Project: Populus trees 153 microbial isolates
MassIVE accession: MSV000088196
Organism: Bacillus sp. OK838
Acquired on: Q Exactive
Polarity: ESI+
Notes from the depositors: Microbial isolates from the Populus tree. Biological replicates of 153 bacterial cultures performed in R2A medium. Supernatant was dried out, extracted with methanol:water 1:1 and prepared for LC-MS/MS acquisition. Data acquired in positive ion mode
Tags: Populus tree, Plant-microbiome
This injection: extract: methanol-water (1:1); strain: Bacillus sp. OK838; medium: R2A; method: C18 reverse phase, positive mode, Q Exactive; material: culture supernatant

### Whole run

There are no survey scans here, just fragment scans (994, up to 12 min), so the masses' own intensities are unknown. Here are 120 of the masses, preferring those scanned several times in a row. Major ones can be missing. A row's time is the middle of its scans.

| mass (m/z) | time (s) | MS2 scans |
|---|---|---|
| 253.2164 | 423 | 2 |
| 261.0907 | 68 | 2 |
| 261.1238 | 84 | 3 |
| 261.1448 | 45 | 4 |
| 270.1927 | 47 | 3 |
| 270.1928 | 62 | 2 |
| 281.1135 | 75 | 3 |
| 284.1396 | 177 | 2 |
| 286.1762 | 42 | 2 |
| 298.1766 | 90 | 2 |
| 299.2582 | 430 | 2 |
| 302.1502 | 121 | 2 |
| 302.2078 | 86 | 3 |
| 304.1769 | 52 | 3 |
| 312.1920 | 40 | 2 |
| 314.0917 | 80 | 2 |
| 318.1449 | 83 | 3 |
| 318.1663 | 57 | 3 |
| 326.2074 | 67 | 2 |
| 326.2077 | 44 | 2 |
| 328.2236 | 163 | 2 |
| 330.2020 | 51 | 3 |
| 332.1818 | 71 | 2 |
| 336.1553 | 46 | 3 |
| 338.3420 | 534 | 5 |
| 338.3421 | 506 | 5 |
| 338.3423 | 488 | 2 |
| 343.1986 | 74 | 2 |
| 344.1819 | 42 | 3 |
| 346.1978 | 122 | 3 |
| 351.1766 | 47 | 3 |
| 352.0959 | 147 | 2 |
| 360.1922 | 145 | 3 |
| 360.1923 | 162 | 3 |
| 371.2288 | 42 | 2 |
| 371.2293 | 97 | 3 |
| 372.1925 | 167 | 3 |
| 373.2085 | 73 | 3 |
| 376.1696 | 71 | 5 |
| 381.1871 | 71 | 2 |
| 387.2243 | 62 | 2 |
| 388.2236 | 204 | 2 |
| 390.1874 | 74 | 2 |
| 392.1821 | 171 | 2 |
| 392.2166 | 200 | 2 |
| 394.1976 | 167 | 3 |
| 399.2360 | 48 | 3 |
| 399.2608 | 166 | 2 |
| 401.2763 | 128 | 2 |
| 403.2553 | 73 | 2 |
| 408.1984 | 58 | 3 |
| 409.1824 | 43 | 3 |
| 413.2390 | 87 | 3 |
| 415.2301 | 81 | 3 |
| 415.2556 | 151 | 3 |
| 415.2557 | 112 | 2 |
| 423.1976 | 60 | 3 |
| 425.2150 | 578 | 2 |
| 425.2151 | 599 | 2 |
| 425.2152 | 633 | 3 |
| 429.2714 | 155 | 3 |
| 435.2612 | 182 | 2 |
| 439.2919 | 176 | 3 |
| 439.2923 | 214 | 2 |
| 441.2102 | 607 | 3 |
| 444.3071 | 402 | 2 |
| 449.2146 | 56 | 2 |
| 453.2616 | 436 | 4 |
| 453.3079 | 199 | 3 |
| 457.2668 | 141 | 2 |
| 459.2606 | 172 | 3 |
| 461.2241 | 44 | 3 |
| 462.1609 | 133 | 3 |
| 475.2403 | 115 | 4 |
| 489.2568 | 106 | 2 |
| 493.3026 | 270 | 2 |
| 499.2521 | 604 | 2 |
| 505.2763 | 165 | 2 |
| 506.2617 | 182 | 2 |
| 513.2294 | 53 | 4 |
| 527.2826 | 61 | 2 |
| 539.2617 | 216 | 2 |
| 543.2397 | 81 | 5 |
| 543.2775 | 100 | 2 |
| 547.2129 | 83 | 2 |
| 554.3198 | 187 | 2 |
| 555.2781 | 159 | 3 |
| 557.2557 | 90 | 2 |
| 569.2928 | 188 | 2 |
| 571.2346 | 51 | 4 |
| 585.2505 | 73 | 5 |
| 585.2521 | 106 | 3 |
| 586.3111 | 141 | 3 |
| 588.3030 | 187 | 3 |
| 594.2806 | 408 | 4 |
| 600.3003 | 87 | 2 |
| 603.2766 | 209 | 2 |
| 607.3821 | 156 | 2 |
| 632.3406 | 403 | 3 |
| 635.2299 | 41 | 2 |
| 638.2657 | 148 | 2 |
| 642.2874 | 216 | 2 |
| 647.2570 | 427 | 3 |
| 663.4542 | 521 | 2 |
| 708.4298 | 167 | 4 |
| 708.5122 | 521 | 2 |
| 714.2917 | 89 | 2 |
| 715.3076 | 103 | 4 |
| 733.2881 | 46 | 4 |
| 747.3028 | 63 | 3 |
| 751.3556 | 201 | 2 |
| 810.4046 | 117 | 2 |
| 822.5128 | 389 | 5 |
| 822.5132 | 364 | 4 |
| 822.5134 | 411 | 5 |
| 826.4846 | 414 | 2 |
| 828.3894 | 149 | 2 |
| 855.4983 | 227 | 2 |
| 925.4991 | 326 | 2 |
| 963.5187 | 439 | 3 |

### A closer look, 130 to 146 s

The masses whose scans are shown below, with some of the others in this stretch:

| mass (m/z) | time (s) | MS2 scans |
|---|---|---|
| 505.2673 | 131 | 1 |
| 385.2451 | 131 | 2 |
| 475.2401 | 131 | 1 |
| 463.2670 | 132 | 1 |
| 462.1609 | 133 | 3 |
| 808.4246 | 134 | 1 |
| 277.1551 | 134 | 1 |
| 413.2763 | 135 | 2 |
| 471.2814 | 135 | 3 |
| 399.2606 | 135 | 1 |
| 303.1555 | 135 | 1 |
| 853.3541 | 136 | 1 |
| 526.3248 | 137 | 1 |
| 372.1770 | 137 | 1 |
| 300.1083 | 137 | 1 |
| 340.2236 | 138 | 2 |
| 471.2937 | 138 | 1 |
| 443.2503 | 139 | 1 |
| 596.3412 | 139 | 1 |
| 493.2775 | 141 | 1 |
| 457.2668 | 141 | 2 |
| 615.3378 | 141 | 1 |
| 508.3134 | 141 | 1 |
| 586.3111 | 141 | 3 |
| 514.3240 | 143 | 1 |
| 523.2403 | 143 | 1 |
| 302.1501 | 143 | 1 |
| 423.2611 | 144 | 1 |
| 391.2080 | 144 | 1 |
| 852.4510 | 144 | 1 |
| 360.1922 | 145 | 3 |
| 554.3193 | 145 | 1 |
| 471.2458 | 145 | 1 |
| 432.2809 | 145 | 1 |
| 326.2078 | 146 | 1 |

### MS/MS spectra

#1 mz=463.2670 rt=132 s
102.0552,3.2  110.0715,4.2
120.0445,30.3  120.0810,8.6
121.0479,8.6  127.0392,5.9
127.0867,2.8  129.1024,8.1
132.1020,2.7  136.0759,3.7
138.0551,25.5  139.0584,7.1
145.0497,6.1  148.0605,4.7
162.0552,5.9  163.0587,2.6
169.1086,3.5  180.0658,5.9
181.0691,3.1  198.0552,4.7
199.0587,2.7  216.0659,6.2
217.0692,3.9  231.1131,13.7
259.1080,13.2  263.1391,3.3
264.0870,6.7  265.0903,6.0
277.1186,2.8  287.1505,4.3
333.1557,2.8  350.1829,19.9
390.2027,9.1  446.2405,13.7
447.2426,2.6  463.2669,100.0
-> Best ion formula, uncertain: C22H35N6O5+. This scan alone may not settle the call. Confidence 0.77.
Peak formulas, by exact mass: 102.0552 C4H8NO2+ | 110.0715 C5H8N3+ | 120.0445 C7H6NO+ | 127.0392 C6H7O3+ | 127.0867 C6H11N2O+ | 132.1020 C6H14NO2+ | 136.0759 C8H10NO+ | 138.0551 C7H8NO2+ | 145.0497 C6H9O4+ | 148.0605 C5H10NO4+ | 162.0552 C9H8NO2+ | 169.1086 C7H13N4O+ | 180.0658 C9H10NO3+ | 198.0552 C12H8NO2+ | 216.0659 C12H10NO3+ | 217.0692 C7H11N3O5+• | 231.1131 C13H15N2O2+ | 259.1080 C14H15N2O3+ | 263.1391 C14H19N2O3+ | 264.0870 C13H14NO5+ (loss of C9H21N5) | 277.1186 C14H17N2O4+ (loss of C8H18N4O) | 287.1505 C15H19N4O2+ (loss of C7H16N2O3) | 333.1557 C16H21N4O4+ (loss of C6H14N2O) | 350.1829 C16H24N5O4+ (loss of C6H11NO) | 390.2027 C20H28N3O5+ (loss of C2H7N3) | 446.2405 C22H32N5O5+ (loss of NH3) | 463.2669 precursor

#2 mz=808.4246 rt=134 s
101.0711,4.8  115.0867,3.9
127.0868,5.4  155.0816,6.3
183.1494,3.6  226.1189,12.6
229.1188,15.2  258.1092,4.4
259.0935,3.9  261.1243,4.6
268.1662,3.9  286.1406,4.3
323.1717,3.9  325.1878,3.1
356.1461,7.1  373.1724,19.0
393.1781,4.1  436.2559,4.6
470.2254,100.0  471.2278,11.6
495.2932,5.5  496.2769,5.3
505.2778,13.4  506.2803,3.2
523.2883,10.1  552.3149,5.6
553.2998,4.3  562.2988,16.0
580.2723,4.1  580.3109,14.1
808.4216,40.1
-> Small ions: 155.0816 C7H11N2O2+, 127.0868 C6H11N2O+. No formula scored well. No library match.

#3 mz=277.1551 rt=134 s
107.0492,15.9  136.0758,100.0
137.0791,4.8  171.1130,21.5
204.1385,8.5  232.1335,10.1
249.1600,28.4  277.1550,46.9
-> Level 3: C15H20N2O3 | [M+H]+ | Cyclo(Tyr-Leu) or isomer | O=C1NC(CC(C)C)C(=O)NC1Cc1ccc(O)cc1. Class: Organic acids and derivatives / Carboxylic acids and derivatives.
Peak formulas, by exact mass: 107.0492 C7H7O+ (loss of C8H14N2O2) | 136.0758 C8H10NO+ (loss of C7H11NO2) | 171.1130 C8H15N2O2+ (loss of C7H6O) | 232.1335 C14H18NO2+ (loss of CH3NO) | 249.1600 C14H21N2O2+ (loss of CO) | 277.1550 precursor

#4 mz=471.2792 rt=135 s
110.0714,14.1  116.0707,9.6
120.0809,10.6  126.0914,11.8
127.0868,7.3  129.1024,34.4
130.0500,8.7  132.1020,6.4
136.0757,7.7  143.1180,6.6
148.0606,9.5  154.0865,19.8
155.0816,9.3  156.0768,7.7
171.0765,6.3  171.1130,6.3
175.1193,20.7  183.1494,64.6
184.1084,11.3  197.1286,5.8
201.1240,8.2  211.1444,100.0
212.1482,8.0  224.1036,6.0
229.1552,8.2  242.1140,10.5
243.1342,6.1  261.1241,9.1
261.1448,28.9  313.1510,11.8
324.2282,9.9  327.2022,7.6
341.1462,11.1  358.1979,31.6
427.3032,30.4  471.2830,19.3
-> Likely formula C22H38N4O7 ([M+H]+, ion C22H39N4O7+). Confidence 0.97. Class: Polypeptides.
Peak formulas, by exact mass: 110.0714 C5H8N3+ | 116.0707 C5H10NO2+ | 126.0914 C7H12NO+ | 127.0868 C6H11N2O+ | 130.0500 C5H8NO3+ | 132.1020 C6H14NO2+ | 136.0757 C8H10NO+ | 143.1180 C7H15N2O+ | 148.0606 C5H10NO4+ | 154.0865 C8H12NO2+ | 155.0816 C7H11N2O2+ | 156.0768 C6H10N3O2+ | 171.0765 C7H11N2O3+ | 171.1130 C8H15N2O2+ | 175.1193 C6H15N4O2+ | 183.1494 C10H19N2O+ | 184.1084 C8H14N3O2+ | 197.1286 C10H17N2O2+ | 201.1240 C9H17N2O3+ | 211.1444 C11H19N2O2+ | 224.1036 C10H14N3O3+ | 229.1552 C11H21N2O3+ | 242.1140 C10H16N3O4+ | 243.1342 C11H19N2O4+ | 261.1448 C11H21N2O5+ | 313.1510 C13H21N4O5+ (loss of C9H18O2) | 324.2282 C17H30N3O3+ (loss of C5H9NO4) | 327.2022 C15H27N4O4+ (loss of C7H12O3) | 341.1462 C14H21N4O6+ (loss of C8H18O) | 358.1979 C16H28N3O6+ (loss of C6H11NO) | 471.2830 precursor

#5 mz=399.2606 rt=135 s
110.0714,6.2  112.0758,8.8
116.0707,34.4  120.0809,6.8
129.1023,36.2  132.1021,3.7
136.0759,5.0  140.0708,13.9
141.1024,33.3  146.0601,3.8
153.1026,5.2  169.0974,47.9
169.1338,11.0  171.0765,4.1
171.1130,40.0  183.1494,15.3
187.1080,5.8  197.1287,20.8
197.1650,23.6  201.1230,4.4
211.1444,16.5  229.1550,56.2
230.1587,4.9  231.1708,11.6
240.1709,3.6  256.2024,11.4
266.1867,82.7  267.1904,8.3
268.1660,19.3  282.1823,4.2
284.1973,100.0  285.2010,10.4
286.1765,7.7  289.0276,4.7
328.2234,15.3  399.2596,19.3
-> Likely formula C19H34N4O5 ([M+H]+, ion C19H35N4O5+). Confidence 0.98.
Peak formulas, by exact mass: 110.0714 C5H8N3+ | 112.0758 C6H10NO+ | 116.0707 C5H10NO2+ | 136.0759 C8H10NO+ | 140.0708 C7H10NO2+ | 141.1024 C7H13N2O+ | 153.1026 C8H13N2O+ | 169.0974 C8H13N2O2+ | 169.1338 C9H17N2O+ | 171.0765 C7H11N2O3+ | 171.1130 C8H15N2O2+ | 183.1494 C10H19N2O+ | 187.1080 C8H15N2O3+ | 197.1287 C10H17N2O2+ | 197.1650 C11H21N2O+ | 201.1230 C9H17N2O3+ (loss of C10H18N2O2) | 211.1444 C11H19N2O2+ (loss of C8H16N2O3) | 229.1550 C11H21N2O3+ (loss of C8H14N2O2) | 231.1708 C11H23N2O3+ (loss of C8H12N2O2) | 256.2024 C13H26N3O2+ (loss of C6H9NO3) | 266.1867 C14H24N3O2+ (loss of C5H11NO3) | 268.1660 C13H22N3O3+ (loss of C6H13NO2) | 282.1823 C14H24N3O3+ (loss of C5H11NO2) | 284.1973 C14H26N3O3+ (loss of C5H9NO2) | 286.1765 C13H24N3O4+ (loss of C6H11NO) | 328.2234 C16H30N3O4+ (loss of C3H5NO) | 399.2596 precursor

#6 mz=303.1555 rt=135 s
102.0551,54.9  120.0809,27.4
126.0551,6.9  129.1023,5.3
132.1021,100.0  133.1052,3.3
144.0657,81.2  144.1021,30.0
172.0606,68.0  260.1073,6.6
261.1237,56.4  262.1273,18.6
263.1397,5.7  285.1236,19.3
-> Likely formula C13H22N2O6 ([M+H]+, ion C13H23N2O6+). Confidence 0.99.
Peak formulas, by exact mass: 102.0551 C4H8NO2+ | 126.0551 C6H8NO2+ (loss of C7H15NO4) | 132.1021 C6H14NO2+ (loss of C7H9NO4) | 144.0657 C6H10NO3+ (loss of C7H13NO3) | 144.1021 C7H14NO2+ (loss of C6H9NO4) | 172.0606 C7H10NO4+ (loss of C6H13NO2)

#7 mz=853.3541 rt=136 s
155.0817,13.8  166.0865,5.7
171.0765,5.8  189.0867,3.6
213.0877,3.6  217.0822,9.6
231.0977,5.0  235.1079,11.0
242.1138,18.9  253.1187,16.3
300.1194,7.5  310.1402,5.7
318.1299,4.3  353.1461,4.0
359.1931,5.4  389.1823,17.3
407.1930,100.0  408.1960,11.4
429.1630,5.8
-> Best ion formula, uncertain: C36H53N8O16+. Confidence 0.53.
Peak formulas, by exact mass: 155.0817 C7H11N2O2+ | 166.0865 C9H12NO2+ | 171.0765 C7H11N2O3+ | 217.0822 C8H13N2O5+ | 231.0977 C9H15N2O5+ | 235.1079 C12H15N2O3+ | 242.1138 C10H16N3O4+ | 253.1187 C12H17N2O4+ | 300.1194 C12H18N3O6+ | 318.1299 C12H20N3O7+

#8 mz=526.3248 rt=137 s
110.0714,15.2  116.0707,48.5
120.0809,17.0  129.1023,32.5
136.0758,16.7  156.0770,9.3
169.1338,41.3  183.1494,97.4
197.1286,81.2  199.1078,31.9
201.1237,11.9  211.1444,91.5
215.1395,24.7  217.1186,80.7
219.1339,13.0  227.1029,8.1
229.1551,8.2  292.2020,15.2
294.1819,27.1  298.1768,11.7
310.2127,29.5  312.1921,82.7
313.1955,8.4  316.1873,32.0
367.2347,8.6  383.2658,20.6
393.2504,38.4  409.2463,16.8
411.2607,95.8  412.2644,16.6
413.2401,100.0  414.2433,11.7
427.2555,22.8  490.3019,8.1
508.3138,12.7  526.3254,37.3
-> Likely formula C25H43N5O7 ([M+H]+, ion C25H44N5O7+). Confidence 1.00. Class: Polypeptides.
Peak formulas, by exact mass: 110.0714 C5H8N3+ | 116.0707 C5H10NO2+ | 136.0758 C8H10NO+ | 156.0770 C6H10N3O2+ | 169.1338 C9H17N2O+ | 183.1494 C10H19N2O+ | 197.1286 C10H17N2O2+ | 199.1078 C9H15N2O3+ | 201.1237 C9H17N2O3+ | 211.1444 C11H19N2O2+ | 215.1395 C10H19N2O3+ | 217.1186 C9H17N2O4+ | 219.1339 C9H19N2O4+ | 227.1029 C10H15N2O4+ | 229.1551 C11H21N2O3+ | 292.2020 C16H26N3O2+ | 294.1819 C15H24N3O3+ | 298.1768 C14H24N3O4+ | 310.2127 C16H28N3O3+ | 312.1921 C15H26N3O4+ | 316.1873 C14H26N3O5+ | 367.2347 C18H31N4O4+ (loss of C7H13NO3) | 383.2658 C19H35N4O4+ (loss of C6H9NO3) | 393.2504 C20H33N4O4+ (loss of C5H11NO3) | 411.2607 C20H35N4O5+ (loss of C5H9NO2) | 413.2401 C19H33N4O6+ (loss of C6H11NO) | 427.2555 C20H35N4O6+ (loss of C5H9NO) | 490.3019 C25H40N5O5+ (loss of 2 H2O) | 508.3138 C25H42N5O6+ (loss of H2O) | 526.3254 precursor

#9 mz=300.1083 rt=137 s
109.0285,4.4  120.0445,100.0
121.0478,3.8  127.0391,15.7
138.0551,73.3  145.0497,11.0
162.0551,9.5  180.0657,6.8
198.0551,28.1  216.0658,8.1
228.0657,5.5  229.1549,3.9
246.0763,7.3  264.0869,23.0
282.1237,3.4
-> Likely formula C13H17NO7 ([M+H]+, ion C13H18NO7+). Confidence 1.00.
Peak formulas, by exact mass: 109.0285 C6H5O2+ (loss of C7H13NO5) | 120.0445 C7H6NO+ (loss of C6H12O6) | 127.0391 C6H7O3+ (loss of C7H11NO4) | 138.0551 C7H8NO2+ (loss of C6H10O5) | 145.0497 C6H9O4+ (loss of C7H9NO3) | 162.0551 C9H8NO2+ (loss of C4H10O5) | 180.0657 C9H10NO3+ (loss of C4H8O4) | 198.0551 C12H8NO2+ | 216.0658 C12H10NO3+ | 228.0657 C13H10NO3+ | 246.0763 C13H12NO4+ (loss of 3 H2O) | 264.0869 C13H14NO5+ (loss of 2 H2O)
Candidates for C13H17NO7 [M+H]+, with the chance of each: O=C(O)c1ccccc1NC1OC(CO)C(O)C(O)C1O, p=11% | anthraniloyl-O-glucose, Nc1ccccc1C(=O)OC1OC(CO)C(O)C(O)C1O, p=6% | none of these, p=83%

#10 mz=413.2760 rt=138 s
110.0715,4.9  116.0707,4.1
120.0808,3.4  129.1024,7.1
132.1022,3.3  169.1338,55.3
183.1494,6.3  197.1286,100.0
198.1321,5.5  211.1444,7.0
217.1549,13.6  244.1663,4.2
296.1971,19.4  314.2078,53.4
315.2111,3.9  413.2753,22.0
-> Likely formula C20H36N4O5 ([M+H]+, ion C20H37N4O5+). Confidence 0.98. Class: Polypeptides.
Peak formulas, by exact mass: 110.0715 C5H8N3+ | 116.0707 C5H10NO2+ | 169.1338 C9H17N2O+ | 183.1494 C10H19N2O+ | 197.1286 C10H17N2O2+ | 211.1444 C11H19N2O2+ | 217.1549 C10H21N2O3+ (loss of C10H16N2O2) | 244.1663 C11H22N3O3+ (loss of C9H15NO2) | 296.1971 C15H26N3O3+ (loss of C5H11NO2) | 314.2078 C15H28N3O4+ (loss of C5H9NO) | 413.2753 precursor

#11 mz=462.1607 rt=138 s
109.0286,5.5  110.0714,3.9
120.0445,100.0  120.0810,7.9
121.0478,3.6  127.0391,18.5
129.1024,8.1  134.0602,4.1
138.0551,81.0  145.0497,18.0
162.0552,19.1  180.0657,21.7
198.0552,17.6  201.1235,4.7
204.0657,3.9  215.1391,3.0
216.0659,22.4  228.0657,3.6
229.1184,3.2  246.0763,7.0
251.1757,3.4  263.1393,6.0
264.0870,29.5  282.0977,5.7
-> Likely formula C19H27NO12 ([M+H]+, ion C19H28NO12+). Confidence 0.96. Class: Benzene and substituted derivatives.
Peak formulas, by exact mass: 109.0286 C6H5O2+ | 120.0445 C7H6NO+ | 127.0391 C6H7O3+ | 134.0602 C8H8NO+ | 138.0551 C7H8NO2+ | 145.0497 C6H9O4+ | 162.0552 C9H8NO2+ | 180.0657 C9H10NO3+ | 198.0552 C12H8NO2+ | 216.0659 C12H10NO3+ | 246.0763 C13H12NO4+ | 264.0870 C13H14NO5+ (loss of C6H14O7) | 282.0977 C13H16NO6+ (loss of C6H12O6)

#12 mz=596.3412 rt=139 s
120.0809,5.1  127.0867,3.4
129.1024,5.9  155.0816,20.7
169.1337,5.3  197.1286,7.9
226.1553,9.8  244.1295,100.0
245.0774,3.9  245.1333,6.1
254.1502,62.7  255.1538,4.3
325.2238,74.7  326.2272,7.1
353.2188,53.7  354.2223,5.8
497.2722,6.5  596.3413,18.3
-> Best ion formula, uncertain: C27H46N7O8+. Another ion of the same compound would help confirm this. Confidence 0.56.
Peak formulas, by exact mass: 155.0816 C7H11N2O2+ | 169.1337 C9H17N2O+ | 197.1286 C10H17N2O2+ | 226.1553 C11H20N3O2+ | 244.1295 C10H18N3O4+ | 254.1502 C12H20N3O3+ | 497.2722 C22H37N6O7+ (loss of C5H9NO) | 596.3413 precursor

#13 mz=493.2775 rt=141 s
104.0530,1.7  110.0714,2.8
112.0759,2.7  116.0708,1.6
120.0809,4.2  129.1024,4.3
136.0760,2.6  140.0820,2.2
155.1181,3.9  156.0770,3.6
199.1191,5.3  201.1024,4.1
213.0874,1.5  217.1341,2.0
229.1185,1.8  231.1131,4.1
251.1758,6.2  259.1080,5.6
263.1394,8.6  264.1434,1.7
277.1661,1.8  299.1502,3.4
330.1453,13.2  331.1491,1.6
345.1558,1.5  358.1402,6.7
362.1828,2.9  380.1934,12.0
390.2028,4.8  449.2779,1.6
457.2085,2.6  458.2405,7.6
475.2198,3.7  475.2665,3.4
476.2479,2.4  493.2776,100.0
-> Likely formula C23H36N6O6 ([M+H]+, ion C23H37N6O6+). Confidence 0.91.
Peak formulas, by exact mass: 110.0714 C5H8N3+ | 112.0759 C6H10NO+ | 116.0708 C5H10NO2+ | 136.0760 C8H10NO+ | 140.0820 C6H10N3O+ | 155.1181 C8H15N2O+ | 156.0770 C6H10N3O2+ | 199.1191 C8H15N4O2+ | 201.1024 C12H13N2O+ | 213.0874 C9H13N2O4+ | 217.1341 C13H17N2O+ | 229.1185 C10H17N2O4+ | 231.1131 C13H15N2O2+ | 251.1758 C14H23N2O2+ | 259.1080 C14H15N2O3+ | 263.1394 C14H19N2O3+ | 277.1661 C14H21N4O2+ | 330.1453 C17H20N3O4+ (loss of C6H17N3O2) | 345.1558 C17H21N4O4+ (loss of C6H16N2O2) | 362.1828 C17H24N5O4+ (loss of C6H13NO2) | 380.1934 C17H26N5O5+ (loss of C6H11NO) | 390.2028 C20H28N3O5+ (loss of C3H9N3O) | 458.2405 C23H32N5O5+ (loss of H2O + NH3) | 475.2665 C23H35N6O5+ (loss of H2O) | 493.2776 precursor

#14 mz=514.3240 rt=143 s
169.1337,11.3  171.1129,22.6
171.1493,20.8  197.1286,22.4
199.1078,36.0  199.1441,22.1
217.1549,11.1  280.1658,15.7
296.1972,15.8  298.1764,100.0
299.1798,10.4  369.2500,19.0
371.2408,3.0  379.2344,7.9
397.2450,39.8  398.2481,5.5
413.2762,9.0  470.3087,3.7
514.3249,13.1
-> Likely formula C24H43N5O7 ([M+H]+, ion C24H44N5O7+). Confidence 1.00. Class: Polypeptides.
Peak formulas, by exact mass: 169.1337 C9H17N2O+ | 171.1129 C8H15N2O2+ | 171.1493 C9H19N2O+ | 197.1286 C10H17N2O2+ | 199.1078 C9H15N2O3+ | 199.1441 C10H19N2O2+ | 217.1549 C10H21N2O3+ | 280.1658 C14H22N3O3+ | 296.1972 C15H26N3O3+ | 298.1764 C14H24N3O4+ | 369.2500 C18H33N4O4+ (loss of C6H11NO3) | 379.2344 C19H31N4O4+ (loss of C5H13NO3) | 397.2450 C19H33N4O5+ (loss of C5H11NO2) | 413.2762 C20H37N4O5+ (loss of C4H7NO2) | 514.3249 precursor
Candidates for C24H43N5O7 [M+H]+, with the chance of each: CC(C)C(NC(=O)C(NC(=O)C(NC(=O)C1CCCN1C(=O)C(N)C(C)O)C(C)C)C(C)C)C(=O)O (in silico), p=11% | none of these, p=89%

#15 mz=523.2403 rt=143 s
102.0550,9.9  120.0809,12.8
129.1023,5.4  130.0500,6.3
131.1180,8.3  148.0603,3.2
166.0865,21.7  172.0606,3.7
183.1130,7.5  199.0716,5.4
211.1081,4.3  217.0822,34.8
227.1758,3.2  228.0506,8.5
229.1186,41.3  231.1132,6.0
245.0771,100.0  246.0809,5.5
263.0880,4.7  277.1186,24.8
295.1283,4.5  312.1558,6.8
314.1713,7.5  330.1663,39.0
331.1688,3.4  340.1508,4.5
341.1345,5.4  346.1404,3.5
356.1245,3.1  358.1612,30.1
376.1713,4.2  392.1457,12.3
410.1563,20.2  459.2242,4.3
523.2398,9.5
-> Likely formula C24H34N4O9 ([M+H]+, ion C24H35N4O9+). Confidence 1.00.
Peak formulas, by exact mass: 102.0550 C4H8NO2+ | 130.0500 C5H8NO3+ | 131.1180 C6H15N2O+ | 166.0865 C9H12NO2+ | 183.1130 C9H15N2O2+ | 199.0716 C8H11N2O4+ | 211.1081 C10H15N2O3+ | 217.0822 C8H13N2O5+ | 228.0506 C9H10NO6+ | 229.1186 C10H17N2O4+ | 231.1132 C13H15N2O2+ | 245.0771 C9H13N2O6+ | 263.0880 C9H15N2O7+ | 277.1186 C14H17N2O4+ | 295.1283 C14H19N2O5+ | 312.1558 C14H22N3O5+ | 314.1713 C14H24N3O5+ | 330.1663 C14H24N3O6+ (loss of C10H11NO3) | 340.1508 C15H22N3O6+ (loss of C9H13NO3) | 341.1345 C15H21N2O7+ (loss of C9H14N2O2) | 358.1612 C15H24N3O7+ (loss of C9H11NO2) | 376.1713 C15H26N3O8+ (loss of C9H9NO) | 392.1457 C18H22N3O7+ (loss of C6H13NO2) | 410.1563 C18H24N3O8+ (loss of C6H11NO) | 459.2242 C23H31N4O6+ (loss of CH2O2 + H2O) | 523.2398 precursor

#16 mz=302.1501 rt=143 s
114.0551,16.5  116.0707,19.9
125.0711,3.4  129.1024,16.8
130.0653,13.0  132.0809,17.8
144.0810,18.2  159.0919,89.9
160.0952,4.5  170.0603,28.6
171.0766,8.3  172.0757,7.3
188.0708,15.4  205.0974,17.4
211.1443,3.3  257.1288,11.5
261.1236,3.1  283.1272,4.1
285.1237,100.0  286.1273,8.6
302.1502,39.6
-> [M+H]+ of C16H19N3O3. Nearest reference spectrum trp-pro, NC(Cc1c[nH]c2ccccc12)C(=O)N1CCCC1C(=O)O; the fit is partial, so an isomer is as likely. Class: Organic acids and derivatives > Carboxylic acids and derivatives.
Peak formulas, by exact mass: 132.0809 C9H10N+ (loss of C7H10N2O3) | 144.0810 C10H10N+ (loss of C6H10N2O3) | 159.0919 C10H11N2+ (loss of C6H9NO3) | 170.0603 C11H8NO+ (loss of C5H12N2O2) | 257.1288 C15H17N2O2+ (loss of CH3NO) | 285.1237 C16H17N2O3+ (loss of NH3) | 302.1502 precursor

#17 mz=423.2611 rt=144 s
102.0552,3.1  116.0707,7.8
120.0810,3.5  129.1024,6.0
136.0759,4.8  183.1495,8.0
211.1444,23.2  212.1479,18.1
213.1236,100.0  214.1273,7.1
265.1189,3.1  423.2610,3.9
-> Likely formula C21H34N4O5 ([M+H]+, ion C21H35N4O5+). Confidence 0.96. Class: Polypeptides.
Peak formulas, by exact mass: 116.0707 C5H10NO2+ | 136.0759 C8H10NO+ | 183.1495 C10H19N2O+ | 211.1444 C11H19N2O2+ | 213.1236 C10H17N2O3+ | 423.2610 precursor

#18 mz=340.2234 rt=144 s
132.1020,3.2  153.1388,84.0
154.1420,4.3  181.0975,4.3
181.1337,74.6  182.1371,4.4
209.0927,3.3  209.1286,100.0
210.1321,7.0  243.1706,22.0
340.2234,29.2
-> Likely formula C17H29N3O4 ([M+H]+, ion C17H30N3O4+). Confidence 0.98.
Peak formulas, by exact mass: 153.1388 C9H17N2+ (loss of C8H13NO4) | 181.0975 C9H13N2O2+ (loss of C8H17NO2) | 181.1337 C10H17N2O+ (loss of C7H13NO3) | 209.1286 C11H17N2O2+ (loss of C6H13NO2) | 243.1706 C12H23N2O3+ (loss of C5H7NO) | 340.2234 precursor

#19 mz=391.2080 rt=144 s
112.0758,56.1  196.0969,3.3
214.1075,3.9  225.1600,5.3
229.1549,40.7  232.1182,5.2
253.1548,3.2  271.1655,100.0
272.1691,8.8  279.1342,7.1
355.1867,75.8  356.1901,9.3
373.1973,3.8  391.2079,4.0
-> Likely formula C17H30N2O8 ([M+H]+, ion C17H31N2O8+). Confidence 0.93. Class: Carboxylic acids and derivatives.
Peak formulas, by exact mass: 112.0758 C6H10NO+ | 225.1600 C12H21N2O2+ (loss of C5H10O6) | 229.1549 C11H21N2O3+ (loss of C6H10O5) | 232.1182 C10H18NO5+ (loss of C7H13NO3) | 271.1655 C13H23N2O4+ (loss of C4H8O4) | 279.1342 C14H19N2O4+ | 355.1867 C17H27N2O6+ (loss of 2 H2O) | 391.2079 precursor

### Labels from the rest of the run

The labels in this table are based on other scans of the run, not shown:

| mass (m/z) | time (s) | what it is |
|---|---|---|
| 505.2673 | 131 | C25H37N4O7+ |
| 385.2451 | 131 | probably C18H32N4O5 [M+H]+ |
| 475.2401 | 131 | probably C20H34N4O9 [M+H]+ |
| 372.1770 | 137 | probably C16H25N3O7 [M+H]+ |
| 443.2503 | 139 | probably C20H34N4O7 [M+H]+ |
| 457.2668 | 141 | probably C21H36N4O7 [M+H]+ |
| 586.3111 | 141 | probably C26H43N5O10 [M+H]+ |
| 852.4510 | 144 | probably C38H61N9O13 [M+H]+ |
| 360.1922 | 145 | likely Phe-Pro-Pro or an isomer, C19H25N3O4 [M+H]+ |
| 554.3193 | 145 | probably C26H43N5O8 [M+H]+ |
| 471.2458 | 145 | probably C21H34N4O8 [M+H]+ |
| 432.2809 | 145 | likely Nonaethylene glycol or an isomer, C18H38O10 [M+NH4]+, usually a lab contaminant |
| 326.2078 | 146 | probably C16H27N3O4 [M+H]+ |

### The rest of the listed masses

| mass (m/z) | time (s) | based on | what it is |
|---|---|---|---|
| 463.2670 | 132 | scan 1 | tentatively C22H35N6O5+ |
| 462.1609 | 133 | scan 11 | probably C19H27NO12 [M+H]+ |
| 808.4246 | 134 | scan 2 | unknown |
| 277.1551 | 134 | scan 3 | tentatively Cyclo(Tyr-Leu) or an isomer, C15H20N2O3 [M+H]+ |
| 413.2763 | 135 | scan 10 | probably C20H36N4O5 [M+H]+ |
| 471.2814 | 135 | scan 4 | probably C22H38N4O7 [M+H]+ |
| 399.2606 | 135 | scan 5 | probably C19H34N4O5 [M+H]+ |
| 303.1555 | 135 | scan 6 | probably C13H22N2O6 [M+H]+ |
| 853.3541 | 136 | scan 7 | tentatively C36H53N8O16+ |
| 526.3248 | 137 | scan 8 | probably C25H43N5O7 [M+H]+ |
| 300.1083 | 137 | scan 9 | probably C13H17NO7 [M+H]+ |
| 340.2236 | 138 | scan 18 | probably C17H29N3O4 [M+H]+ |
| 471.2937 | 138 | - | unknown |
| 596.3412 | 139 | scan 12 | tentatively C27H46N7O8+ |
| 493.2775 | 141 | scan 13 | probably C23H36N6O6 [M+H]+ |
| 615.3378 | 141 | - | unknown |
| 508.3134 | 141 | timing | probably [M+H-H2O]+ of the molecule that gives 526.3248 (C25H43N5O7) |
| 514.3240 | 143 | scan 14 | probably C24H43N5O7 [M+H]+ |
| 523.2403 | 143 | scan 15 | probably C24H34N4O9 [M+H]+ |
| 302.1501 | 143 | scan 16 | tentatively trp-pro or an isomer, C16H19N3O3 [M+H]+ |
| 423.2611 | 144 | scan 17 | probably C21H34N4O5 [M+H]+ |
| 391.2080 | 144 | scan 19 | probably C17H30N2O8 [M+H]+ |

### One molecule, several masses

- At 137 s, 2 masses probably come from one molecule, C25H43N5O7: 526.3248 [M+H]+ and 508.3134 [M+H-H2O]+.